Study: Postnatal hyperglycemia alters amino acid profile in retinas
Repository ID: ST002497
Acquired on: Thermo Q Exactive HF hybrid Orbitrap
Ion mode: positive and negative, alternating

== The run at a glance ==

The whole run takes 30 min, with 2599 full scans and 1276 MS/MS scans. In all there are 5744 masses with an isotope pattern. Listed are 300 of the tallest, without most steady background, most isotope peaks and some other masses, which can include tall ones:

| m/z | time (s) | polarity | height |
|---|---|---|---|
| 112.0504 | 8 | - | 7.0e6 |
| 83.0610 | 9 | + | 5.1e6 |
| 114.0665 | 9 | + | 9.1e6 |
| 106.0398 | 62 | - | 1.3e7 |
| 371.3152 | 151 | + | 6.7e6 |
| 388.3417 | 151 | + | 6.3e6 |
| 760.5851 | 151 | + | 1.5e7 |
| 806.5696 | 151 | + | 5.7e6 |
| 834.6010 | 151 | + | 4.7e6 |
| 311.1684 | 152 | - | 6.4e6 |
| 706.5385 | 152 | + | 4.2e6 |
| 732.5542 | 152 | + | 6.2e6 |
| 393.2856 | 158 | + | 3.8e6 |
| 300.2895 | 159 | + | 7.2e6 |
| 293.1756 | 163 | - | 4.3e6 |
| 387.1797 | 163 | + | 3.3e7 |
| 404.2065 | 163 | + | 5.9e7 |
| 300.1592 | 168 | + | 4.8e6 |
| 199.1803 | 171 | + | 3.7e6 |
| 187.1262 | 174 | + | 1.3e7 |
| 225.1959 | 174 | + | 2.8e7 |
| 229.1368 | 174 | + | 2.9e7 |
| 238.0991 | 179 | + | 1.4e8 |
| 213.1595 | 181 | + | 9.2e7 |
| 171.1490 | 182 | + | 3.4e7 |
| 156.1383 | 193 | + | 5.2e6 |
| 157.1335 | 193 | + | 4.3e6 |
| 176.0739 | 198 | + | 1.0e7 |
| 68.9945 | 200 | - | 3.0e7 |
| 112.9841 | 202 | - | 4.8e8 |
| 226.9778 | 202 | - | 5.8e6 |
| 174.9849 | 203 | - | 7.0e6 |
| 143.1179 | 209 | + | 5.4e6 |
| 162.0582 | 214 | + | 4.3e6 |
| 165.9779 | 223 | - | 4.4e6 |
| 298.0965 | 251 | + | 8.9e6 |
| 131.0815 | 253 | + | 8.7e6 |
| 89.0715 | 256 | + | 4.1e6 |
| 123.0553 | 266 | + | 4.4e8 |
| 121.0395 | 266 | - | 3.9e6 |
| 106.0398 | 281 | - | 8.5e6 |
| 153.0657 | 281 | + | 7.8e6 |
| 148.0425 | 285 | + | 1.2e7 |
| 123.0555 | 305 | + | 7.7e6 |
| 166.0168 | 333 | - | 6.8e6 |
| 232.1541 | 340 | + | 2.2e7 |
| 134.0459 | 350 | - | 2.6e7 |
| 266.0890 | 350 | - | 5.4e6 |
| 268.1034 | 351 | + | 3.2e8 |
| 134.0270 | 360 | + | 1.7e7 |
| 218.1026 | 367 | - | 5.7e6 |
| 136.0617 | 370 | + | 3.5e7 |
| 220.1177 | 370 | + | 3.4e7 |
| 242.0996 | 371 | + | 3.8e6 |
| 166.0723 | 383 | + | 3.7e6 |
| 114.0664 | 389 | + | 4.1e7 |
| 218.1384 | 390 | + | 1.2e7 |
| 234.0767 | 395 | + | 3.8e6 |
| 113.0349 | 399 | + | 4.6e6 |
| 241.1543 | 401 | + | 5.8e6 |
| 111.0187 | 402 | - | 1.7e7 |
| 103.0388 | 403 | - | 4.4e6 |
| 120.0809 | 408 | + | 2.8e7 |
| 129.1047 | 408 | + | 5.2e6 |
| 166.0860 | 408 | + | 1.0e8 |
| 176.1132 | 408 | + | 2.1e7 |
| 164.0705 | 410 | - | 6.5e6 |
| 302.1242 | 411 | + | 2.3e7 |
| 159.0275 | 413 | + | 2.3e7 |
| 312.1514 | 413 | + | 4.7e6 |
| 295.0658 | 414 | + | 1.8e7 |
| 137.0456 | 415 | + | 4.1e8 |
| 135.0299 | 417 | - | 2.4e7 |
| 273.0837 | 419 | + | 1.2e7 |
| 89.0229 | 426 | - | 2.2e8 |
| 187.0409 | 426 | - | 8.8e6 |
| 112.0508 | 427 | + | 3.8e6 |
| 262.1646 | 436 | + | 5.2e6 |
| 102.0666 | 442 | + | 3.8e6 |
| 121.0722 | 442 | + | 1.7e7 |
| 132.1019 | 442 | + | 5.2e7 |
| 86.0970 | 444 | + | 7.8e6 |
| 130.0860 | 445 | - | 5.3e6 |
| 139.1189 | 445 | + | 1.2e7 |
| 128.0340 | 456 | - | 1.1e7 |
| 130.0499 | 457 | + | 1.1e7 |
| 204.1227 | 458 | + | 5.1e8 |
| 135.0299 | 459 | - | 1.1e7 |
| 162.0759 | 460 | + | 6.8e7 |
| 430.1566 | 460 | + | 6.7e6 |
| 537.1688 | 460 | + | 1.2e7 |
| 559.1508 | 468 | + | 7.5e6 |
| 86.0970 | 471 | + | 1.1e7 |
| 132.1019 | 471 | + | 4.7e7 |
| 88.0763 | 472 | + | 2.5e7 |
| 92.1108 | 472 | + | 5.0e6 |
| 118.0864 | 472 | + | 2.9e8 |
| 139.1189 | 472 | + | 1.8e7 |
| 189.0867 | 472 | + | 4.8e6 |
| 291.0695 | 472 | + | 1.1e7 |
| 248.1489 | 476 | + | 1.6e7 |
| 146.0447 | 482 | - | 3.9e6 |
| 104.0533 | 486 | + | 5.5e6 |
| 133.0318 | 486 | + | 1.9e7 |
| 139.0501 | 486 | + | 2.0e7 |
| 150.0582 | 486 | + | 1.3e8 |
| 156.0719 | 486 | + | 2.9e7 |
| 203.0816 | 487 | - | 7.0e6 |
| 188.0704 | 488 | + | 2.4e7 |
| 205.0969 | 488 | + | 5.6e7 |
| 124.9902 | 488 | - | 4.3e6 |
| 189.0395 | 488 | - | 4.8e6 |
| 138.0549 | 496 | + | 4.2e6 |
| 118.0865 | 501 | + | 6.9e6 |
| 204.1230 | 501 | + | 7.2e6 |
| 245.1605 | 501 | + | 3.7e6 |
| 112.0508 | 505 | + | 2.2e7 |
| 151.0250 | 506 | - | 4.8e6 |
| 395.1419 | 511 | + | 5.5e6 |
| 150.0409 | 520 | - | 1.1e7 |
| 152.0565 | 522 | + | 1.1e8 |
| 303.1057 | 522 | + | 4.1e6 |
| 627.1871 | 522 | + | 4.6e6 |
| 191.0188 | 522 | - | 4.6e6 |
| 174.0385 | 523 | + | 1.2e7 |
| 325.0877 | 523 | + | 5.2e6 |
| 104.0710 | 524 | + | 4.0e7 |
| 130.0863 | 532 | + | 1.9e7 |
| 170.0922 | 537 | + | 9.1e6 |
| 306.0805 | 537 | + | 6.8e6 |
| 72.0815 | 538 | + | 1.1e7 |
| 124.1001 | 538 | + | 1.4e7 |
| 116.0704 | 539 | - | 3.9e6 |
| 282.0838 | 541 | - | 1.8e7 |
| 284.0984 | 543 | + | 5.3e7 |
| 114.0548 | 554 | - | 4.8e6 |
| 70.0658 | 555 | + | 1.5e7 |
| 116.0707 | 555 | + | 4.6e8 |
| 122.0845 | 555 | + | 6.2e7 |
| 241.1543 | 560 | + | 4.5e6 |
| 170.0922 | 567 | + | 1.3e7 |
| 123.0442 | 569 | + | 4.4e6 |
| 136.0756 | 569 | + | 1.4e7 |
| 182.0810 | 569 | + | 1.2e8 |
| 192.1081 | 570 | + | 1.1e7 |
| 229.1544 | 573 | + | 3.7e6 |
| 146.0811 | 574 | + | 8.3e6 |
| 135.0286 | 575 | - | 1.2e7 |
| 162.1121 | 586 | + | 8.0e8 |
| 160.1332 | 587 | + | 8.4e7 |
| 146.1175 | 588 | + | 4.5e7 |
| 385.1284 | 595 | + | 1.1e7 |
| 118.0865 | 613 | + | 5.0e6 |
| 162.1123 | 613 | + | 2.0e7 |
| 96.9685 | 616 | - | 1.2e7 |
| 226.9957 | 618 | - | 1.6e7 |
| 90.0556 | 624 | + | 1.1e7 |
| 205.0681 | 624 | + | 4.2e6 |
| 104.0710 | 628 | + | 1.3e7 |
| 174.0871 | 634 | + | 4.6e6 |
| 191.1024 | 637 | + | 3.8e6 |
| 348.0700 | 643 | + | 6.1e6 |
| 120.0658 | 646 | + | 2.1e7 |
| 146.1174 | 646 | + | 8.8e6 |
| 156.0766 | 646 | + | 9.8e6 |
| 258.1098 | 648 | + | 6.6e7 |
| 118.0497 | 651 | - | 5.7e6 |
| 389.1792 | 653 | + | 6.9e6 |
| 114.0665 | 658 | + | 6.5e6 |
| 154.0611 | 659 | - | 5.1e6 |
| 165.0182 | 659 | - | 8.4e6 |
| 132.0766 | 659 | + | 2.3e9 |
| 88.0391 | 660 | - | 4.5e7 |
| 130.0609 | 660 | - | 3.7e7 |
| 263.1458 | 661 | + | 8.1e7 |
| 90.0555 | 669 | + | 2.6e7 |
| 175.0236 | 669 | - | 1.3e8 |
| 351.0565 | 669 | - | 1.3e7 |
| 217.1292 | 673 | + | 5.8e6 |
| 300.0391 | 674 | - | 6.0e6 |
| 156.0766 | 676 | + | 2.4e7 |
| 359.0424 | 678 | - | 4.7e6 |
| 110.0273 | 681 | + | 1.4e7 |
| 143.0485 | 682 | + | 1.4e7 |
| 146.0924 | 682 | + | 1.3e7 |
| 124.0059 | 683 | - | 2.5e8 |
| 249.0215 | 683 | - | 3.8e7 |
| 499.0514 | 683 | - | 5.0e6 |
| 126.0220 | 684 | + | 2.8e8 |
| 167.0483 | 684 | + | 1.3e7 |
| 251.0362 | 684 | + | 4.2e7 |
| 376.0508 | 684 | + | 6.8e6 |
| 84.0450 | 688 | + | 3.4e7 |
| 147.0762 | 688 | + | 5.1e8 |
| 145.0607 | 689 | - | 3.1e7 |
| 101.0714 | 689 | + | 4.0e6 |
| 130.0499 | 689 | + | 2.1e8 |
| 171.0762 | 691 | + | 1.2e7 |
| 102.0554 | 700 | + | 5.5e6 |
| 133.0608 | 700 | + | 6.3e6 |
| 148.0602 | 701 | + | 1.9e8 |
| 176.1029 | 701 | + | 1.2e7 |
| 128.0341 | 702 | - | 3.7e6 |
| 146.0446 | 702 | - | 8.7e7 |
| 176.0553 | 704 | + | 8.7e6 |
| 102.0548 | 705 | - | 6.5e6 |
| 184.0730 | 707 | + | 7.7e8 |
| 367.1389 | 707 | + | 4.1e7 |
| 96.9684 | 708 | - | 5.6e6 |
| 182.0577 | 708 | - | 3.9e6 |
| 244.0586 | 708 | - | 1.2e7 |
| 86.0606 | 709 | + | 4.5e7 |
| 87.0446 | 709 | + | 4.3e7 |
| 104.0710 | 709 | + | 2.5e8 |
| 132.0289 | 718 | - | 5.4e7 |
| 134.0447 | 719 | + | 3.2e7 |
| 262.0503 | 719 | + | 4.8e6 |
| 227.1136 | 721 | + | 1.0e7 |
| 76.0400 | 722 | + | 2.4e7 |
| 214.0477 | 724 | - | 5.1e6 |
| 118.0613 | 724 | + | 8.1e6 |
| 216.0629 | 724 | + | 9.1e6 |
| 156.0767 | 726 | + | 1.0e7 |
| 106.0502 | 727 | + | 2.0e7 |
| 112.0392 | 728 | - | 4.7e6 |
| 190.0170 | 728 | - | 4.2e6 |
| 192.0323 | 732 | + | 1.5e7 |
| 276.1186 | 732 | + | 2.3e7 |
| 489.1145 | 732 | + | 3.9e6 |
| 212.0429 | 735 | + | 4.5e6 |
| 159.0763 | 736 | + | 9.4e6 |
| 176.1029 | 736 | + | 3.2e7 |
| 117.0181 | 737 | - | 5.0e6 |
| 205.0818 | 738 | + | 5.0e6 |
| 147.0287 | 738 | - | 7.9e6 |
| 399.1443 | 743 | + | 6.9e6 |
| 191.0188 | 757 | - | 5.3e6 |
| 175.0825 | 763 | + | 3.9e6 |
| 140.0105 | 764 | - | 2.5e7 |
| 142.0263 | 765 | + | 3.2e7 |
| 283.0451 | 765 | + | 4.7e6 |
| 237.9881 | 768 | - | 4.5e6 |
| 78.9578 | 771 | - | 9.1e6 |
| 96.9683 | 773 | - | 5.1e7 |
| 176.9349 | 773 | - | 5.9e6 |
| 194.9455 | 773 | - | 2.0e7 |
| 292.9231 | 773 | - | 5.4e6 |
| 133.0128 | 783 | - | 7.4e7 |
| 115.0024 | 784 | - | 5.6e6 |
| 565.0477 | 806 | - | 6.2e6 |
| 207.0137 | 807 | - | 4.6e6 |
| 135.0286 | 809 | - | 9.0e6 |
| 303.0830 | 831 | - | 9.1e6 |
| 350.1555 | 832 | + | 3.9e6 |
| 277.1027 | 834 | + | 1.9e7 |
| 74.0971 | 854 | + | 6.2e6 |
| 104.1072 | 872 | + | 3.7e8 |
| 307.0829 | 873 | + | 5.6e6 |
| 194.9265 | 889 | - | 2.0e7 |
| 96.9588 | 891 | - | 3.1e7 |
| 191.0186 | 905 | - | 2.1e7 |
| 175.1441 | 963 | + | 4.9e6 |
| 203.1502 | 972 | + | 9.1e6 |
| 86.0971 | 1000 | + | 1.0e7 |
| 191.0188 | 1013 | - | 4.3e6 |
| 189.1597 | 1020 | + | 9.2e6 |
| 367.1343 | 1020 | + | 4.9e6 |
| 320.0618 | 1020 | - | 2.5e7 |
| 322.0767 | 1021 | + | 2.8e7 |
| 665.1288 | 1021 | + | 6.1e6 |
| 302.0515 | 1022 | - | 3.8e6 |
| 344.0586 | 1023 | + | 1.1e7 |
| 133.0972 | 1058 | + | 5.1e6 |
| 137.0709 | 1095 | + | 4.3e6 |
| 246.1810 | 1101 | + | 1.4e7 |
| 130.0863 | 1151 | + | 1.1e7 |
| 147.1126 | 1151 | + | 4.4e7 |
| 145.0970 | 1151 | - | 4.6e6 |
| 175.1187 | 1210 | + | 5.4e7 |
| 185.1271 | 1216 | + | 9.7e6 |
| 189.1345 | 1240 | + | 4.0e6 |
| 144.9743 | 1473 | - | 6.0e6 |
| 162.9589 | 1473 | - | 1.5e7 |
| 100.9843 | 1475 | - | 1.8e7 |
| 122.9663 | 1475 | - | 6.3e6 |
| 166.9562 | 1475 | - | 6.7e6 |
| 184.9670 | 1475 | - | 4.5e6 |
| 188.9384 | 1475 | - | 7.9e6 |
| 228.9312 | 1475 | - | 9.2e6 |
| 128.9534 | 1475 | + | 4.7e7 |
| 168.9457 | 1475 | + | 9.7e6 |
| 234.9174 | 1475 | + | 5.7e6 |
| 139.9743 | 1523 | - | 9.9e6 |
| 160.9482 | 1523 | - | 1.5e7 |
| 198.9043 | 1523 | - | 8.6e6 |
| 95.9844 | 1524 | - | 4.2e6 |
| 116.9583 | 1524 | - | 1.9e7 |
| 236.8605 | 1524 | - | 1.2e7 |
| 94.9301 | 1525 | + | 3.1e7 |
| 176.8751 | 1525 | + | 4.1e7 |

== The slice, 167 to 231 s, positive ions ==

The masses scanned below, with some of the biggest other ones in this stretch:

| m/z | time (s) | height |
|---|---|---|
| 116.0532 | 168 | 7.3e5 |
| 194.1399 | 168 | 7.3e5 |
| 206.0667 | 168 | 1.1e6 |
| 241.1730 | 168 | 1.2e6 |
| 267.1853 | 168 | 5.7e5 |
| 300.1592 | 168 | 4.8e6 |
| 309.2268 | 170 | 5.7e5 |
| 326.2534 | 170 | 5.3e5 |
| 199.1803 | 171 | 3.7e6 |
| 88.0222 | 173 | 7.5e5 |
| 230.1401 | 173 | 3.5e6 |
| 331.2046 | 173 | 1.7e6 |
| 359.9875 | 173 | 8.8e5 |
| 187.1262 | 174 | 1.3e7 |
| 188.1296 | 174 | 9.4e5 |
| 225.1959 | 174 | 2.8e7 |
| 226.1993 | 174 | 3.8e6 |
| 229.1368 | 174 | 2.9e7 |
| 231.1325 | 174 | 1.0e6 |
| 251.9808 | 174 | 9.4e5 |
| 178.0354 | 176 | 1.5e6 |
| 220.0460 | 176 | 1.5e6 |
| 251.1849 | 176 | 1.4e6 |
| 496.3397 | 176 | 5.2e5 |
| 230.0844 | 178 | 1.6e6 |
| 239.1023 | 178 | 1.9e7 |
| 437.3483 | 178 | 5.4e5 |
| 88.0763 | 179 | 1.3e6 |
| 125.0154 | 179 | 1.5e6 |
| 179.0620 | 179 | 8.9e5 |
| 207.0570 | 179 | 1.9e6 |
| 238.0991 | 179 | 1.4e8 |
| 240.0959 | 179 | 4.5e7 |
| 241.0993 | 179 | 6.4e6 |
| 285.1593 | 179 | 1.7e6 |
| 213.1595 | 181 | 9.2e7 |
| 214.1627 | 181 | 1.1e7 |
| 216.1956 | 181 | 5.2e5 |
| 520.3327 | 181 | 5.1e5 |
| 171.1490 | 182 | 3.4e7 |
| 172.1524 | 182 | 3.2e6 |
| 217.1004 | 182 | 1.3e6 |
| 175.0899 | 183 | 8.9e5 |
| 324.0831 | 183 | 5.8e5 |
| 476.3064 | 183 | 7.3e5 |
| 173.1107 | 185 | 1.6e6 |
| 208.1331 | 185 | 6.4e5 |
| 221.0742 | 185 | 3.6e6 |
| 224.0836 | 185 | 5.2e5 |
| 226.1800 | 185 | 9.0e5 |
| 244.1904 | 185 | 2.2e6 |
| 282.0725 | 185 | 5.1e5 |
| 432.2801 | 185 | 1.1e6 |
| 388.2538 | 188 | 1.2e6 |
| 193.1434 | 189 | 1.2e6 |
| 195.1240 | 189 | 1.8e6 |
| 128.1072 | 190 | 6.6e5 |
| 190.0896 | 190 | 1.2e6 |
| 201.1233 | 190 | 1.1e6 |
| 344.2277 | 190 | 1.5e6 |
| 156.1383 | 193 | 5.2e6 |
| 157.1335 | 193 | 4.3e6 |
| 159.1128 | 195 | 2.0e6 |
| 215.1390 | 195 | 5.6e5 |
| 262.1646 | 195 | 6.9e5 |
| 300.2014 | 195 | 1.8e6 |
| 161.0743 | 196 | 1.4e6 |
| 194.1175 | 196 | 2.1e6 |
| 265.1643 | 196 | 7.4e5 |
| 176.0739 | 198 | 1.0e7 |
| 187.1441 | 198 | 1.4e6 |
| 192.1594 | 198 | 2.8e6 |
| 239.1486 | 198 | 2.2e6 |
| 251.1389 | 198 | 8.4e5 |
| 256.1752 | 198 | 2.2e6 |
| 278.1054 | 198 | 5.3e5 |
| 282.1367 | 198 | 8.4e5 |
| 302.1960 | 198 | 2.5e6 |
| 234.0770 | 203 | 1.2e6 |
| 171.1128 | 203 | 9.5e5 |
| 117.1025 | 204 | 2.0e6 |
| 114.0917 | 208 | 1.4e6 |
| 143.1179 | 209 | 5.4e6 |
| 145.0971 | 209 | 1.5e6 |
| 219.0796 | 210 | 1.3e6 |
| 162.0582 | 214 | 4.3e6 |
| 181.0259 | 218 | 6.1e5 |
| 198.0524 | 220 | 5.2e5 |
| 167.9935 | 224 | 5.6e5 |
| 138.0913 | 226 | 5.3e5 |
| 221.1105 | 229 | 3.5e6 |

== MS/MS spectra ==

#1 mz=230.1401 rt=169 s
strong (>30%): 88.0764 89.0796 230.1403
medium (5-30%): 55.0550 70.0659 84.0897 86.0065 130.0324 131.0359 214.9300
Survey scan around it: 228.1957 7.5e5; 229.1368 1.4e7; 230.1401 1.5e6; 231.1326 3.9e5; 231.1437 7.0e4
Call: [M+H]+ of C11H20N2OS; best candidate, uncertain: N-cyclohexylmorpholine-4-carbothioamide, S=C(NC1CCCCC1)N1CCOCC1. What was isolated is the M+1 isotope of that ion.

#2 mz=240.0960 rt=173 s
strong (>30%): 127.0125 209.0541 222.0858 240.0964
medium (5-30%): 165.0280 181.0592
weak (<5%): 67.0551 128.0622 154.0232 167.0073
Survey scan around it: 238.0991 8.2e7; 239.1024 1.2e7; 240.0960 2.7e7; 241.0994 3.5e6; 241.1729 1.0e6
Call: Ion formula C13H17ClNO+; adduct and structure open. What was isolated is the M+2 isotope of that ion.

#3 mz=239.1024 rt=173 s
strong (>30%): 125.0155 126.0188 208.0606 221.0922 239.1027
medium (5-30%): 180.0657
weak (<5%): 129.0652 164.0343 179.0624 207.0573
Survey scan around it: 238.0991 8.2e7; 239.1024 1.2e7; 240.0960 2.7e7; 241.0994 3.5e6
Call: Ion formula C13H17ClNO+; adduct and structure open. What was isolated is the M+1 isotope of that ion.

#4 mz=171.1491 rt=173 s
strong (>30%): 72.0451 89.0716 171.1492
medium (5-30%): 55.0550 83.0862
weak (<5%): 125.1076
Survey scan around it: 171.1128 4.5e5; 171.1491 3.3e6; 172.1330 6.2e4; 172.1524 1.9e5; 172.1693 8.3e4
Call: Likely formula C9H18N2O ([M+H]+, ion C9H19N2O+).
Candidates for C9H18N2O [M+H]+, with the chance of each: 3-Cyclohexyl-1,1-dimethylurea, CN(C)C(=O)NC1CCCCC1: 0.14; not listed: 0.86
Annotated peaks: 55.0550: C4H7+; 72.0451: C3H6NO+ (loss of C6H13N); 83.0862: C6H11+ (loss of C3H8N2O); 89.0716: C3H9N2O+ (loss of C6H10); 125.1076: C7H13N2+ (loss of C2H6O); 171.1492: precursor

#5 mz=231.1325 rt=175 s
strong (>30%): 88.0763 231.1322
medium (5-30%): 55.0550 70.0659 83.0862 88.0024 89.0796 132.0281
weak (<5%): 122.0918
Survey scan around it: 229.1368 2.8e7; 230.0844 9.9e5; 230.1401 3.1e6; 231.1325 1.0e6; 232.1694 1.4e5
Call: [M+H]+ of C11H20N2OS; best candidate, uncertain: N-cyclohexylmorpholine-4-carbothioamide, S=C(NC1CCCCC1)N1CCOCC1. What was isolated is the M+2 isotope of that ion.

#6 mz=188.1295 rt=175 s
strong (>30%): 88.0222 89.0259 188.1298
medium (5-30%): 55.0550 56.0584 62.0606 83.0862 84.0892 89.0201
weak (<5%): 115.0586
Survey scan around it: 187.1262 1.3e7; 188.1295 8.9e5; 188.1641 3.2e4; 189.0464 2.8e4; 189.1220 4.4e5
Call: [M+H]+ of C9H18N2S, probably 3-cyclohexyl-1,1-dimethylthiourea, CN(C)C(=S)NC1CCCCC1. What was isolated is the M+1 isotope of that ion.

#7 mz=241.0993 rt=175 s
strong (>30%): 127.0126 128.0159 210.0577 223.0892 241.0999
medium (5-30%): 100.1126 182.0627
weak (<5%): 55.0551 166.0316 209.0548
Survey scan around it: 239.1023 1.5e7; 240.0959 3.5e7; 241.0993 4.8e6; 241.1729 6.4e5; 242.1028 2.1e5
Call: Likely iron adduct ion: FeC10H21N2O+.

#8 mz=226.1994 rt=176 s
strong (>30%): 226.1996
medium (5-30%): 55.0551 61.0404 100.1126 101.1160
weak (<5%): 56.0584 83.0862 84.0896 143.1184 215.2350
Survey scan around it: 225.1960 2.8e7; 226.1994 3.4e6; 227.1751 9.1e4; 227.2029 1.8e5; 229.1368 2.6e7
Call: Best structure, with high confidence: Dicyclohexylurea, O=C(NC1CCCCC1)NC1CCCCC1 (C13H24N2O, [M+H]+). Class: Organic carbonic acids and derivatives. What was isolated is the M+1 isotope of that ion.

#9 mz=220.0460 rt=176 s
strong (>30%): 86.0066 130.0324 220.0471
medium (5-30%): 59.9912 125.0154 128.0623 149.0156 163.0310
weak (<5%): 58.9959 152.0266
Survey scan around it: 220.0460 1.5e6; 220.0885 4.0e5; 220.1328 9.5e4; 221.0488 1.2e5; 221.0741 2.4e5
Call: Tentative composition C8H14NO2S2+.
Candidates for C8H13NO2S2 [M+H]+, with the chance of each: 2-oxopropyl morpholine-4-carbodithioate, CC(=O)CSC(=S)N1CCOCC1: 0.37; not listed: 0.63
Annotated peaks: 58.9959: C2H3S+; 59.9912: CH2NS+; 86.0066: C3H4NS+; 130.0324: C5H8NOS+ (loss of C3H6OS); 220.0471: precursor

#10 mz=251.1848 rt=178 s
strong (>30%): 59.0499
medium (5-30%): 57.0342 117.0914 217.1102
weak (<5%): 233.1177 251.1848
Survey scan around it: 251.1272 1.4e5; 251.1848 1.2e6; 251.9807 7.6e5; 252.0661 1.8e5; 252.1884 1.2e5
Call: [M+H]+ of C12H26O5; best candidate, uncertain: Tetrapropylene glycol, CC(O)COC(C)COC(C)COC(C)CO. Class: Organooxygen compounds.
Candidates for C12H26O5 [M+H]+, with the chance of each: Tetrapropylene glycol, CC(O)COC(C)COC(C)COC(C)CO: 0.52; CC(O)COCC(C)OC(C)COCC(C)O: 0.07; 1-[2-[2-(2-hydroxypropoxy)propoxy]propoxy]propan-2-ol, CC(O)COCC(C)OCC(C)OCC(C)O: 0.06; 3-[3-[3-(3-hydroxypropoxy)propoxy]propoxy]propan-1-ol, OCCCOCCCOCCCOCCCO: 0.04; not listed: 0.31
Annotated peaks: 57.0342: C3H5O+; 59.0499: C3H7O+; 117.0914: C6H13O2+; 251.1848: precursor

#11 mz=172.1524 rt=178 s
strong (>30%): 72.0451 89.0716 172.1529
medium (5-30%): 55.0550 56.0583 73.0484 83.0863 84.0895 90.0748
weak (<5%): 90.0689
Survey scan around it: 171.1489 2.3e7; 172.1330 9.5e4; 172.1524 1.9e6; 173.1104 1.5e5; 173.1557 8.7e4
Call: Likely formula C9H18N2O ([M+H]+, ion C9H19N2O+). What was isolated is the M+1 isotope of that ion.

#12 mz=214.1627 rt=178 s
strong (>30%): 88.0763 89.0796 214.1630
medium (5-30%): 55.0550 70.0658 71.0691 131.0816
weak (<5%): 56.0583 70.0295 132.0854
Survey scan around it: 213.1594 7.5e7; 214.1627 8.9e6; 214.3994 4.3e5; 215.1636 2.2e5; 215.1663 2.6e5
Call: Likely formula C11H20N2O2 ([M+H]+, ion C11H21N2O2+). Class: Oxazinanes. What was isolated is the M+1 isotope of that ion.

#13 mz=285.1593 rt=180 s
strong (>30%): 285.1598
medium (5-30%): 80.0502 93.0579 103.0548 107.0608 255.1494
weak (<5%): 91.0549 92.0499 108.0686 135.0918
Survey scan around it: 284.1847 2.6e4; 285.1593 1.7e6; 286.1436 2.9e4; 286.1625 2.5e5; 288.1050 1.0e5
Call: tropicamide, C17H20N2O2, [M+H]+, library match (level 2). SMILES CCN(Cc1ccncc1)C(=O)C(CO)c1ccccc1. Belongs to Benzenoids / Benzene and substituted derivatives.
Annotated peaks: 80.0502: C5H6N+ from *c1ccncc1; 91.0549: C7H7+ benzyl/tropylium; 92.0499: C6H6N+ from *Cc1ccncc1; 93.0579: C6H7N+•; 103.0548: C8H7+; 107.0608: C6H7N2+; 108.0686: C6H8N2+•; 135.0918: C8H11N2+ from *N(CC)Cc1ccncc1; 255.1494: C16H19N2O+ (loss of CH2O); 285.1598: precursor

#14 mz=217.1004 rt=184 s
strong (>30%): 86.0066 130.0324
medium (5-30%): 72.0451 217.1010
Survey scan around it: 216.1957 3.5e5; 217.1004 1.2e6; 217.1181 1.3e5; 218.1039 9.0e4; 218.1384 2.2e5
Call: Ion formula C9H17N2O2S+; adduct and structure open.
Annotated peaks: 72.0451: C3H6NO+; 86.0066: C3H4NS+; 130.0324: C5H8NOS+ (loss of C4H9NO); 217.1010: precursor

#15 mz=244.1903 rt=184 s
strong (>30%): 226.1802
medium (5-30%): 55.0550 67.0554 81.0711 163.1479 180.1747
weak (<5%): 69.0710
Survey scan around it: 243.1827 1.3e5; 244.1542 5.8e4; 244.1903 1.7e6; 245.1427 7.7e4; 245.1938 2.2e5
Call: Likely formula C13H25NO3 ([M+H]+, ion C13H26NO3+). Class: Fatty Acyls.
Candidates for C13H25NO3 [M+H]+, with the chance of each: 13-amino-13-oxotridecanoic acid, NC(=O)CCCCCCCCCCCC(=O)O (in silico): 0.21; not listed: 0.79
Annotated peaks: 55.0550: C4H7+; 67.0554: C5H7+; 69.0710: C5H9+; 163.1479: C12H19+; 180.1747: C12H22N+ (loss of CH2O2 + H2O); 226.1802: C13H24NO2+ (loss of H2O)

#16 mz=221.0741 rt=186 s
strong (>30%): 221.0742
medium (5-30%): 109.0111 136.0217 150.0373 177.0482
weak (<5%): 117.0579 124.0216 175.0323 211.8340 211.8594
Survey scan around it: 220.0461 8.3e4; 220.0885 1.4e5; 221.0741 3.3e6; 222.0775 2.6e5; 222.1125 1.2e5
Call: [M+H]+ of 2-(4-Morpholinyl)benzothiazole (C11H12N2OS); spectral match. c1ccc2sc(N3CCOCC3)nc2c1. Belongs to Benzothiazoles.
Annotated peaks: 109.0111: C6H5S+; 117.0579: C8H7N+•; 124.0216: C6H6NS+ (loss of C5H7NO); 136.0217: C7H6NS+ from *c1nc2ccccc2s1; 150.0373: C8H8NS+ (loss of C3H5NO); 175.0323: C9H7N2S+ (loss of C2H6O); 177.0482: C9H9N2S+ (loss of C2H4O); 221.0742: precursor

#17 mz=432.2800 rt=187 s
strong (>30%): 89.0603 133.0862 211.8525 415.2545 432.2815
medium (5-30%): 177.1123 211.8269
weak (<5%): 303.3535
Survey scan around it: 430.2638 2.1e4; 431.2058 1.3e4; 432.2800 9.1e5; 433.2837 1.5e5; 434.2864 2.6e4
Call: [M+NH4]+ of C18H38O10, probably Nonaethylene glycol, OCCOCCOCCOCCOCCOCCOCCOCCOCCO.
Candidates for C18H38O10 [M+NH4]+, with the chance of each: Nonaethylene glycol, OCCOCCOCCOCCOCCOCCOCCOCCOCCO: 0.83; not listed: 0.17
Annotated peaks: 89.0603: C4H9O2+ from *CCOCCO; 133.0862: C6H13O3+ from *CCOCCOCCO; 177.1123: C8H17O4+ from *CCOCCOCCOCCO; 415.2545: C18H39O10+ (loss of NH3); 432.2815: precursor

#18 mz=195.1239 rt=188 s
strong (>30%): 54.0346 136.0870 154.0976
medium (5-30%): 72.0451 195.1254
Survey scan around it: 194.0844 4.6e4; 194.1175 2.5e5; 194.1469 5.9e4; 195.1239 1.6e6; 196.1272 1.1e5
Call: Ion formula C9H15N4O+; adduct and structure open.
Annotated peaks: 54.0346: C3H4N+; 72.0451: C3H6NO+; 136.0870: C7H10N3+ (loss of C2H5NO); 154.0976: C7H12N3O+ (loss of C2H3N); 195.1254: precursor

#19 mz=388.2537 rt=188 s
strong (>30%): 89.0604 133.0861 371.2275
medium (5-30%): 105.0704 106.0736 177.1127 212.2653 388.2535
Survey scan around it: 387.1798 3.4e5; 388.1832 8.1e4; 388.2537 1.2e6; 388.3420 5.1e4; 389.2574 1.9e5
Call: [M+NH4]+ of C16H34O9, probably Octaethylene glycol, OCCOCCOCCOCCOCCOCCOCCOCCO.
Candidates for C16H34O9 [M+NH4]+, with the chance of each: Octaethylene glycol, OCCOCCOCCOCCOCCOCCOCCOCCO: 0.89; not listed: 0.11
Annotated peaks: 89.0604: C4H9O2+ from *CCOCCO; 105.0704: C8H9+; 133.0861: C6H13O3+ from *CCOCCOCCO; 177.1127: C8H17O4+ from *CCOCCOCCOCCO; 371.2275: C16H35O9+ (loss of NH3); 388.2535: precursor

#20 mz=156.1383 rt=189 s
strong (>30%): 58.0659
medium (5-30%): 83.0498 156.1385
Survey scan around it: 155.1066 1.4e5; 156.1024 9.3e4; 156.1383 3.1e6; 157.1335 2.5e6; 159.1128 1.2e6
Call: [M+H]+ of C9H17NO, probably Triacetonamine, CC1(C)CC(=O)CC(C)(C)N1. Class: Piperidines.
Candidates for C9H17NO [M+H]+, with the chance of each: Triacetonamine, CC1(C)CC(=O)CC(C)(C)N1: 0.86; not listed: 0.14
Annotated peaks: 58.0659: C3H8N+ (loss of C6H10O); 83.0498: C5H7O+ (loss of C4H11N); 156.1385: precursor

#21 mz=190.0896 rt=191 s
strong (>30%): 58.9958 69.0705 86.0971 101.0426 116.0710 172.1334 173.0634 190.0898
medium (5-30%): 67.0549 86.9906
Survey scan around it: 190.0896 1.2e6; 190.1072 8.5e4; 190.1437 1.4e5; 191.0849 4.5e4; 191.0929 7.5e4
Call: Likely formula C8H15NO2S ([M+H]+, ion C8H16NO2S+). Class: Carboxylic acids and derivatives.
Annotated peaks: 58.9958: C2H3S+; 67.0549: C5H7+; 69.0705: C5H9+; 86.0971: C5H12N+; 86.9906: C3H3OS+; 101.0426: C5H9S+ (loss of C3H7NO2); 116.0710: C5H10NO2+ (loss of C3H6S); 173.0634: C8H13O2S+ (loss of NH3); 190.0898: precursor

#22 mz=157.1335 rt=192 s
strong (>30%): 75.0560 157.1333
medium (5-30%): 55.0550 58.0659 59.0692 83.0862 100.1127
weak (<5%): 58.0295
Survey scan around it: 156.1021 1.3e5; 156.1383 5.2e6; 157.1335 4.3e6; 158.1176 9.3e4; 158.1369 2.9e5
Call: Likely formula C8H16N2O ([M+H]+, ion C8H17N2O+).
Candidates for C8H16N2O [M+H]+, with the chance of each: 1-cyclohexyl-3-methylurea, CNC(=O)NC1CCCCC1: 0.36; not listed: 0.64
Annotated peaks: 55.0550: C4H7+; 58.0295: C2H4NO+ (loss of C6H13N); 58.0659: C3H8N+ (loss of C5H9NO); 75.0560: C2H7N2O+ (loss of C6H10); 83.0862: C6H11+ (loss of C2H6N2O); 100.1127: C6H14N+ (loss of C2H3NO); 157.1333: precursor

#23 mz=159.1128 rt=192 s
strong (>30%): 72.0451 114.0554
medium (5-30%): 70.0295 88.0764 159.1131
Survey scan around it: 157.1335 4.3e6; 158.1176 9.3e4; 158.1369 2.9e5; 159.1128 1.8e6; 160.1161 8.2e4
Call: [M+H]+ of C7H14N2O2; best candidate, uncertain: N,N-dimethylmorpholine-4-carboxamide, CN(C)C(=O)N1CCOCC1. Class: Oxazinanes.
Candidates for C7H14N2O2 [M+H]+, with the chance of each: N,N-dimethylmorpholine-4-carboxamide, CN(C)C(=O)N1CCOCC1: 0.61; not listed: 0.39
Annotated peaks: 70.0295: C3H4NO+ (loss of C4H11NO); 72.0451: C3H6NO+ (loss of C4H9NO); 88.0764: C4H10NO+ (loss of C3H5NO); 114.0554: C5H8NO2+ (loss of C2H7N); 159.1131: precursor

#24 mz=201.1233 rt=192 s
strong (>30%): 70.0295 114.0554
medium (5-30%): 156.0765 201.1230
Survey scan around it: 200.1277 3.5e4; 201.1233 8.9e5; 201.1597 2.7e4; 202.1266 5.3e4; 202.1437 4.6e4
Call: [M+H]+ of C9H16N2O3, probably dimorpholin-4-ylmethanone, O=C(N1CCOCC1)N1CCOCC1.
Candidates for C9H16N2O3 [M+H]+, with the chance of each: dimorpholin-4-ylmethanone, O=C(N1CCOCC1)N1CCOCC1: 0.72; not listed: 0.28
Annotated peaks: 70.0295: C3H4NO+; 114.0554: C5H8NO2+ from *C(=O)N1CCOCC1; 201.1230: precursor

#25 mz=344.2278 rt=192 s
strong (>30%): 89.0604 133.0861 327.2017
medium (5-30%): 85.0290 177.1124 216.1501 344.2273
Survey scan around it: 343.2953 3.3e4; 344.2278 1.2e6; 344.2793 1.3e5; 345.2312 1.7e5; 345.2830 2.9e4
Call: Best structure, with high confidence: heptaethylene glycol, OCCOCCOCCOCCOCCOCCOCCO (C14H30O8, [M+NH4]+). Class: Organooxygen compounds.
Candidates for C14H30O8 [M+NH4]+, with the chance of each: heptaethylene glycol, OCCOCCOCCOCCOCCOCCOCCO: 0.93; not listed: 0.07
Annotated peaks: 85.0290: C4H5O2+; 89.0604: C4H9O2+ from *CCOCCO; 133.0861: C6H13O3+ from *CCOCCOCCO; 177.1124: C8H17O4+ from *CCOCCOCCOCCO; 327.2017: C14H31O8+ (loss of NH3); 344.2273: precursor

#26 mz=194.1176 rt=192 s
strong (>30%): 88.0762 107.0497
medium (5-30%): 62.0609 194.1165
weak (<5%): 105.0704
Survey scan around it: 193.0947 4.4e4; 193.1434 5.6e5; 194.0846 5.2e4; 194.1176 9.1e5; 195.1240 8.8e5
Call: Likely formula C11H15NO2 ([M+H]+, ion C11H16NO2+).
Candidates for C11H15NO2 [M+H]+, with the chance of each: 2-(morpholin-4-ylmethyl)phenol, Oc1ccccc1CN1CCOCC1: 0.14; not listed: 0.86
Annotated peaks: 62.0609: C2H8NO+; 88.0762: C4H10NO+; 105.0704: C8H9+ (loss of C3H7NO2); 107.0497: C7H7O+ (loss of C4H9NO); 194.1165: precursor

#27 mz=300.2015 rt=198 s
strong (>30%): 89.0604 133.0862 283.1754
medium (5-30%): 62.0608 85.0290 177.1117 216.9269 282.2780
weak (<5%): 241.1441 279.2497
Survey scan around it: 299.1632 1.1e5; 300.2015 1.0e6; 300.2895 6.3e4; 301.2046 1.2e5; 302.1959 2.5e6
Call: [M+NH4]+ of C12H26O7; a weak lead is Hexaethylene glycol, OCCOCCOCCOCCOCCOCCO or something close to it.
Candidates for C12H26O7 [M+NH4]+, with the chance of each: Hexaethylene glycol, OCCOCCOCCOCCOCCOCCO: 0.34; not listed: 0.66
Annotated peaks: 85.0290: C4H5O2+; 89.0604: C4H9O2+; 133.0862: C6H13O3+; 283.1754: C12H27O7+ (loss of NH3)

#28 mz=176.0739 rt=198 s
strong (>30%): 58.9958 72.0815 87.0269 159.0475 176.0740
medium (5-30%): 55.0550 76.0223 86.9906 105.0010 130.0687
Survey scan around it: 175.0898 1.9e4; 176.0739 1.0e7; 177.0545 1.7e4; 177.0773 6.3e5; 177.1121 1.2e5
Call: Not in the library, but it fragments like S-allyl-L-cysteine (C=CCSCC(N)C(=O)O) offset by +14.0157 = +CH2. So [M+H]+ of C7H13NO2S. The formula is firmer than the structure.
Annotated peaks: 55.0550: C4H7+; 58.9958: C2H3S+; 86.9906: C3H3OS+ (loss of C4H11NO); 87.0269: C4H7S+ (loss of C3H7NO2); 130.0687: C6H12NS+ (loss of CH2O2); 159.0475: C7H11O2S+ (loss of NH3); 176.0740: precursor

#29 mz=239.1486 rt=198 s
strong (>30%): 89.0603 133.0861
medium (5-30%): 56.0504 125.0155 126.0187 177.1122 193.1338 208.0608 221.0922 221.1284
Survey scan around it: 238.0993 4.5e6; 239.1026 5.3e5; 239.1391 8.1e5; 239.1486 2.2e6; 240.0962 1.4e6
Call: [M+H]+ of C10H22O6; a weak lead is pentaethylene glycol, OCCOCCOCCOCCOCCO or something close to it.
Candidates for C10H22O6 [M+H]+, with the chance of each: pentaethylene glycol, OCCOCCOCCOCCOCCO: 0.47; not listed: 0.53
Annotated peaks: 89.0603: C4H9O2+; 133.0861: C6H13O3+; 177.1122: C8H17O4+ (loss of C2H6O2)

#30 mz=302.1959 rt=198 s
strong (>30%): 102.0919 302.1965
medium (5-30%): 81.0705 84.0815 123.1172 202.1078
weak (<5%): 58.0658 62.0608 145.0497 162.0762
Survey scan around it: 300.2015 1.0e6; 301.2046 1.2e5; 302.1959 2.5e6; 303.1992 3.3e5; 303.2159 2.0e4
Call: [M+H]+ of C15H27NO5; a weak lead is CC1(C)CC(OC(=O)CCC(=O)O)CC(C)(C)N1CCO or something close to it.
Annotated peaks: 58.0658: C3H8N+; 62.0608: C2H8NO+; 81.0705: C6H9+; 84.0815: C5H10N+; 102.0919: C5H12NO+; 123.1172: C9H15+; 145.0497: C6H9O4+; 162.0762: C6H12NO4+; 202.1078: C9H16NO4+; 302.1965: precursor

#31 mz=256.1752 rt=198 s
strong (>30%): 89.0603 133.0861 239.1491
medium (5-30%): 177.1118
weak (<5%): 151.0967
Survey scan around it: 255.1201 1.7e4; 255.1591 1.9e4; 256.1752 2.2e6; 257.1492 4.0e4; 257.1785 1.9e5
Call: Comes out with scan 29, and together they fit one molecule, C10H22O6, as [M+H]+ there and [M+NH4]+ here. Best structure, with high confidence: pentaethylene glycol, OCCOCCOCCOCCOCCO (C10H22O6, [M+NH4]+).
Candidates for C10H22O6 [M+NH4]+, with the chance of each: pentaethylene glycol, OCCOCCOCCOCCOCCO: 0.91; not listed: 0.09
Annotated peaks: 89.0603: C4H9O2+ from *CCOCCO; 133.0861: C6H13O3+ from *CCOCCOCCO; 151.0967: C6H15O4+ from *OCCOCCOCCO; 177.1118: C8H17O4+ from *CCOCCOCCOCCO; 239.1491: C10H23O6+ (loss of NH3)

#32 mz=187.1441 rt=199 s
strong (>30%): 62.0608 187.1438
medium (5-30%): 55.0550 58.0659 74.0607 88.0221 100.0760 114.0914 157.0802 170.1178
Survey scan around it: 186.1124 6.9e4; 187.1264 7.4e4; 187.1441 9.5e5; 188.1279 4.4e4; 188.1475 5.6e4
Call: Tentative composition C9H19N2O2+.
Annotated peaks: 55.0550: C4H7+; 58.0659: C3H8N+; 62.0608: C2H8NO+; 74.0607: C3H8NO+; 100.0760: C5H10NO+ (loss of C4H9NO); 114.0914: C6H12NO+ (loss of C3H7NO); 170.1178: C9H16NO2+ (loss of NH3); 187.1438: precursor

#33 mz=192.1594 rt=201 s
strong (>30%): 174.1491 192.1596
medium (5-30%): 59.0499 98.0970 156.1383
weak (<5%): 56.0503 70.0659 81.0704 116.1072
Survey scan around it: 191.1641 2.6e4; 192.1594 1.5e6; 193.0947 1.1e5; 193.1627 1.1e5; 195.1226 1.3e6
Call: Level 2: Triisopropanolamine | C9H21NO3 | [M+H]+ | CC(O)CN(CC(C)O)CC(C)O.
Annotated peaks: 59.0499: C3H7O+; 81.0704: C6H9+; 98.0970: C6H12N+; 116.1072: C6H14NO+ (loss of C3H8O2); 156.1383: C9H18NO+ (loss of 2 H2O); 174.1491: C9H20NO2+ (loss of H2O); 192.1596: precursor

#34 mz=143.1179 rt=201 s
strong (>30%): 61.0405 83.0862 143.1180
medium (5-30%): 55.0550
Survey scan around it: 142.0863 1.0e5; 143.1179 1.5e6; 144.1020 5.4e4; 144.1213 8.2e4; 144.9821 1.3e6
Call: Likely formula C7H14N2O ([M+H]+, ion C7H15N2O+).
Candidates for C7H14N2O [M+H]+, with the chance of each: cyclohexylurea, NC(=O)NC1CCCCC1: 0.23; N-cyclohexyl-N-methylnitrous amide, CN(N=O)C1CCCCC1: 0.05; N-(cyclohexylamino)formamide, O=CNNC1CCCCC1: 0.03; not listed: 0.69
Annotated peaks: 55.0550: C4H7+ (loss of C3H8N2O); 83.0862: C6H11+ (loss of CH4N2O); 143.1180: precursor

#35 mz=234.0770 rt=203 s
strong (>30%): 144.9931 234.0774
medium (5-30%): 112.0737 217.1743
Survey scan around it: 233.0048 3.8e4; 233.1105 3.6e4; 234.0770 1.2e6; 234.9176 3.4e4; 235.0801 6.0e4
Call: Tentative composition C7H17NNaO4S+. Class: Organic sulfonic acids and derivatives.
Candidates for C7H17NO4S [M+Na]+, with the chance of each: C[N+](C)(CCO)CCCS(=O)(=O)[O-]: 0.12; not listed: 0.88
Annotated peaks: 112.0737: C4H11NNaO+; 144.9931: C3H6NaO3S+ (loss of C4H11NO); 234.0774: precursor

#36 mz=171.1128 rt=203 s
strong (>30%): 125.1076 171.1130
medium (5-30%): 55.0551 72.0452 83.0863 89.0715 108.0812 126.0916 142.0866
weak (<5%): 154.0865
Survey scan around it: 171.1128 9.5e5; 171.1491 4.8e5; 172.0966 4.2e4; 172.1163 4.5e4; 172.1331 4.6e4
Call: Ion formula C8H15N2O2+; adduct and structure open.
Annotated peaks: 55.0551: C4H7+; 72.0452: C3H6NO+ (loss of C5H9NO); 83.0863: C6H11+ (loss of C2H4N2O2); 89.0715: C3H9N2O+ (loss of C5H6O); 108.0812: C7H10N+ (loss of CH5NO2); 125.1076: C7H13N2+ (loss of CH2O2); 126.0916: C7H12NO+ (loss of CH3NO); 142.0866: C7H12NO2+ (loss of CH3N); 154.0865: C8H12NO2+ (loss of NH3); 171.1130: precursor

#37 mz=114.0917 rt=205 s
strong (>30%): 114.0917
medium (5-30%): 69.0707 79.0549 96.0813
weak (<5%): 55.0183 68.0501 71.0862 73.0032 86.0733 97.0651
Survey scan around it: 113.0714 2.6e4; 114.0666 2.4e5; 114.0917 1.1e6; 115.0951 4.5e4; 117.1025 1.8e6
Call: C6H11NO, seen as [M+H]+. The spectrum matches Caprolactam, C1CCNC(=O)CC1 (MSI level 2). The isomer Cyclohexanone oxime (ON=C1CCCCC1) fits about as well.
Annotated peaks: 68.0501: C4H6N+ (loss of C2H6O); 69.0707: C5H9+ (loss of CH3NO); 71.0862: C5H11+ (loss of HNCO); 79.0549: C6H7+ (loss of H2O + NH3); 96.0813: C6H10N+ (loss of H2O); 97.0651: C6H9O+ (loss of NH3); 114.0917: precursor

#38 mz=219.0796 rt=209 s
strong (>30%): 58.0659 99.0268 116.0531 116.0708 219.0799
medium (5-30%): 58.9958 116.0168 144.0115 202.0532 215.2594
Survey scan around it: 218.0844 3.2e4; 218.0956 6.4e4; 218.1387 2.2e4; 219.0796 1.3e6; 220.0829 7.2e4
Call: Likely formula C8H14N2O3S ([M+H]+, ion C8H15N2O3S+). Class: Carboxylic acids and derivatives.
Candidates for C8H14N2O3S [M+H]+, with the chance of each: CC1(C)NC(C(=O)NCC(=O)O)CS1 (in silico): 0.18; CCC1NC(C(=O)NCC(=O)O)CS1 (in silico): 0.04; not listed: 0.78
Annotated peaks: 58.0659: C3H8N+; 58.9958: C2H3S+; 99.0268: C5H7S+; 116.0168: C4H6NOS+; 116.0531: C5H10NS+; 116.0708: C5H10NO2+; 144.0115: C5H6NO2S+ (loss of C3H9NO); 202.0532: C8H12NO3S+ (loss of NH3); 219.0799: precursor

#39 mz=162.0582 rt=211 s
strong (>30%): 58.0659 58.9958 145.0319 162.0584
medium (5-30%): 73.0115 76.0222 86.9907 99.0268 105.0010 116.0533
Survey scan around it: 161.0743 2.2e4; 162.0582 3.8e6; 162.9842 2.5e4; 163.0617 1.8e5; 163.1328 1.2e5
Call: Likely formula C6H11NO2S ([M+H]+, ion C6H12NO2S+).
Candidates for C6H11NO2S [M+H]+, with the chance of each: CC1(C)NC(C(=O)O)CS1: 0.36; 2-ethyl-1,3-thiazolidine-4-carboxylic acid, CCC1NC(C(=O)O)CS1: 0.16; not listed: 0.48
Annotated peaks: 58.0659: C3H8N+; 58.9958: C2H3S+; 73.0115: C3H5S+ (loss of C3H7NO2); 76.0222: C2H6NS+ (loss of C4H6O2); 86.9907: C3H3OS+ (loss of C3H9NO); 99.0268: C5H7S+ (loss of CH5NO2); 105.0010: C3H5O2S+ (loss of C3H7N); 116.0533: C5H10NS+ (loss of CH2O2); 145.0319: C6H9O2S+ (loss of NH3); 162.0584: precursor

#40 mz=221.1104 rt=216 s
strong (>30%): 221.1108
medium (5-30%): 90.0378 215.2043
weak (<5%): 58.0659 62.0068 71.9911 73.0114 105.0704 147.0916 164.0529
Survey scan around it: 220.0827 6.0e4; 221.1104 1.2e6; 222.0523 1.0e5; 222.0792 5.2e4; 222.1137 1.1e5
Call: Best structure, with high confidence: Xylazine, Cc1cccc(C)c1NC1=NCCCS1 (C12H16N2S, [M+H]+). Class: Benzene and substituted derivatives.
Candidates for C12H16N2S [M+H]+, with the chance of each: Xylazine, Cc1cccc(C)c1NC1=NCCCS1: 0.96; not listed: 0.04
Annotated peaks: 58.0659: C3H8N+; 62.0068: CH4NS+; 71.9911: C2H2NS+; 73.0114: C3H5S+; 90.0378: C3H8NS+; 105.0704: C8H9+ from *c1c(C)cccc1C; 147.0916: C9H11N2+ (loss of C3H6S); 164.0529: C9H10NS+ (loss of C3H7N); 221.1108: precursor

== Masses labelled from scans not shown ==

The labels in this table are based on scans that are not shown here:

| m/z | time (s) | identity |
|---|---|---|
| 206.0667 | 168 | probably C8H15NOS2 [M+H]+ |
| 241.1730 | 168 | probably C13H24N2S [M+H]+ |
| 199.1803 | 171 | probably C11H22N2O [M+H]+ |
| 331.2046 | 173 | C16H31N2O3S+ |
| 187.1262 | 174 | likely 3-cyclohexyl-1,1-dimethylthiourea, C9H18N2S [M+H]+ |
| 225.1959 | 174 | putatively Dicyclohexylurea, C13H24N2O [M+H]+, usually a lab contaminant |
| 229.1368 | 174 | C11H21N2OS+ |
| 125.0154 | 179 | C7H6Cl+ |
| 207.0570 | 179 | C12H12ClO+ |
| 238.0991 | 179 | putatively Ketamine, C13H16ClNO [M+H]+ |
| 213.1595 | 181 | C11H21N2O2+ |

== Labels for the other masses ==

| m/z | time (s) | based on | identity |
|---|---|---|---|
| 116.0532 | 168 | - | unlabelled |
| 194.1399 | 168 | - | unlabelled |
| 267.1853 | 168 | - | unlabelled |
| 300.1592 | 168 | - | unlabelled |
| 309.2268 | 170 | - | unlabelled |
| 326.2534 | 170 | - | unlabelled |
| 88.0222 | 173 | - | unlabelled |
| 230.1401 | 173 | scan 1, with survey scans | probably an isotope peak of 229.1368 |
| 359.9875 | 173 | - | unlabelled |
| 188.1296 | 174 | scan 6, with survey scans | probably an isotope peak of 187.1262 |
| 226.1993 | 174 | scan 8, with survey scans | probably an isotope peak of 225.1959 |
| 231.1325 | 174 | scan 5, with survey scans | probably an isotope peak of 229.1368 |
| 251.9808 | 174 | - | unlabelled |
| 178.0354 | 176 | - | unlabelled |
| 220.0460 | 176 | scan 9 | tentatively C8H14NO2S2+ |
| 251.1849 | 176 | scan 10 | tentatively Tetrapropylene glycol, C12H26O5 [M+H]+, usually a lab contaminant |
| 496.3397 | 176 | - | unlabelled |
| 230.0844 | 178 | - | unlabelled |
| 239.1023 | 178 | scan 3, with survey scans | probably an isotope peak of 238.0991 |
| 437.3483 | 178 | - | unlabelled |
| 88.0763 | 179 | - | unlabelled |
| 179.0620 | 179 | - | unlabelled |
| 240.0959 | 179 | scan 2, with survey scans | probably an isotope peak of 238.0991 |
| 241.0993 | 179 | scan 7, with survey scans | probably an isotope peak of 238.0991 |
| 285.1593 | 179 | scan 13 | putatively tropicamide, C17H20N2O2 [M+H]+ |
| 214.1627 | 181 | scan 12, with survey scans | probably an isotope peak of 213.1595 |
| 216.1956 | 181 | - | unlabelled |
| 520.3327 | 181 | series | likely a PEG-type polymer or detergent, one of a series with steps of C2H4O |
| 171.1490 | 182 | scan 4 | probably C9H18N2O [M+H]+ |
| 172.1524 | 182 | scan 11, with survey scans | probably an isotope peak of 171.1490 |
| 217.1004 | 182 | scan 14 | C9H17N2O2S+ |
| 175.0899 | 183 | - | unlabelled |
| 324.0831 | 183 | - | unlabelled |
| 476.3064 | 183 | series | likely a PEG-type polymer or detergent, one of a series with steps of C2H4O |
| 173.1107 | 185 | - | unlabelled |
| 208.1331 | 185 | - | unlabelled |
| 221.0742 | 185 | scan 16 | putatively 2-(4-Morpholinyl)benzothiazole, C11H12N2OS [M+H]+, usually a lab contaminant |
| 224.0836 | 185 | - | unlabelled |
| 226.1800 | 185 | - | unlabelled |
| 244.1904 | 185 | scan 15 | probably C13H25NO3 [M+H]+ |
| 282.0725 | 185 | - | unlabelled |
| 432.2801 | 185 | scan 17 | likely Nonaethylene glycol, C18H38O10 [M+NH4]+, usually a lab contaminant |
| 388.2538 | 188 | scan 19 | likely Octaethylene glycol, C16H34O9 [M+NH4]+, usually a lab contaminant |
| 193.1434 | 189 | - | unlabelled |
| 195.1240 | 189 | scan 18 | C9H15N4O+ |
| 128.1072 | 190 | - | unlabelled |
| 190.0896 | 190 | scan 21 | probably C8H15NO2S [M+H]+ |
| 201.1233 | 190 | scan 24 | likely dimorpholin-4-ylmethanone, C9H16N2O3 [M+H]+, usually a lab contaminant |
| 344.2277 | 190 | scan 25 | heptaethylene glycol, C14H30O8 [M+NH4]+, usually a lab contaminant |
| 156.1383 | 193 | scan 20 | likely Triacetonamine, C9H17NO [M+H]+, usually a lab contaminant |
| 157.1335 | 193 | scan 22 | probably C8H16N2O [M+H]+ |
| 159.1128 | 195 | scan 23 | tentatively N,N-dimethylmorpholine-4-carboxamide, C7H14N2O2 [M+H]+ |
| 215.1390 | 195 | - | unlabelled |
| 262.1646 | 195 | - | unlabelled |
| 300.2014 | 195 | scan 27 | tentatively Hexaethylene glycol or an isomer, C12H26O7 [M+NH4]+, usually a lab contaminant |
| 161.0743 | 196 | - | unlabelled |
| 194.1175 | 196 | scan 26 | probably C11H15NO2 [M+H]+ |
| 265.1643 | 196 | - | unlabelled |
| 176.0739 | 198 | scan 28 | probably C7H13NO2S [M+H]+ |
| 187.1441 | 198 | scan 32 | tentatively C9H19N2O2+ |
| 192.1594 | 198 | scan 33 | putatively Triisopropanolamine, C9H21NO3 [M+H]+, usually a lab contaminant |
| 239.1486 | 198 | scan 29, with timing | probably [M+H]+ of the molecule that gives 256.1752 (pentaethylene glycol), usually a lab contaminant |
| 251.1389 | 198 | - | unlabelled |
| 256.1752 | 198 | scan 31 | pentaethylene glycol, C10H22O6 [M+NH4]+, usually a lab contaminant |
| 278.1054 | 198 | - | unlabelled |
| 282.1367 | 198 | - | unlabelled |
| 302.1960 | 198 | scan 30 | tentatively CC1(C)CC(OC(=O)CCC(=O)O)CC(C)(C)N1CCO or an isomer, C15H27NO5 [M+H]+, usually a lab contaminant |
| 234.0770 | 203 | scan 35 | tentatively C7H17NNaO4S+ |
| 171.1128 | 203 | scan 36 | C8H15N2O2+ |
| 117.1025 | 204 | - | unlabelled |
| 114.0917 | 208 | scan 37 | putatively Caprolactam or an isomer, C6H11NO [M+H]+, usually a lab contaminant |
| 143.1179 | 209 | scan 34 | probably C7H14N2O [M+H]+ |
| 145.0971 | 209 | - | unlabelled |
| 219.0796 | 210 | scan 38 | probably C8H14N2O3S [M+H]+ |
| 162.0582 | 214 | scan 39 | probably C6H11NO2S [M+H]+ |
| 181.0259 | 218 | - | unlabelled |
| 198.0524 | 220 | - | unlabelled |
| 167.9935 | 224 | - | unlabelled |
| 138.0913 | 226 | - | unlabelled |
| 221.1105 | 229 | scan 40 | Xylazine, C12H16N2S [M+H]+ |

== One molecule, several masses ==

- At 198 s, 2 masses probably come from one molecule, pentaethylene glycol (C10H22O6), usually a lab contaminant: 256.1752 [M+NH4]+ and 239.1486 [M+H]+.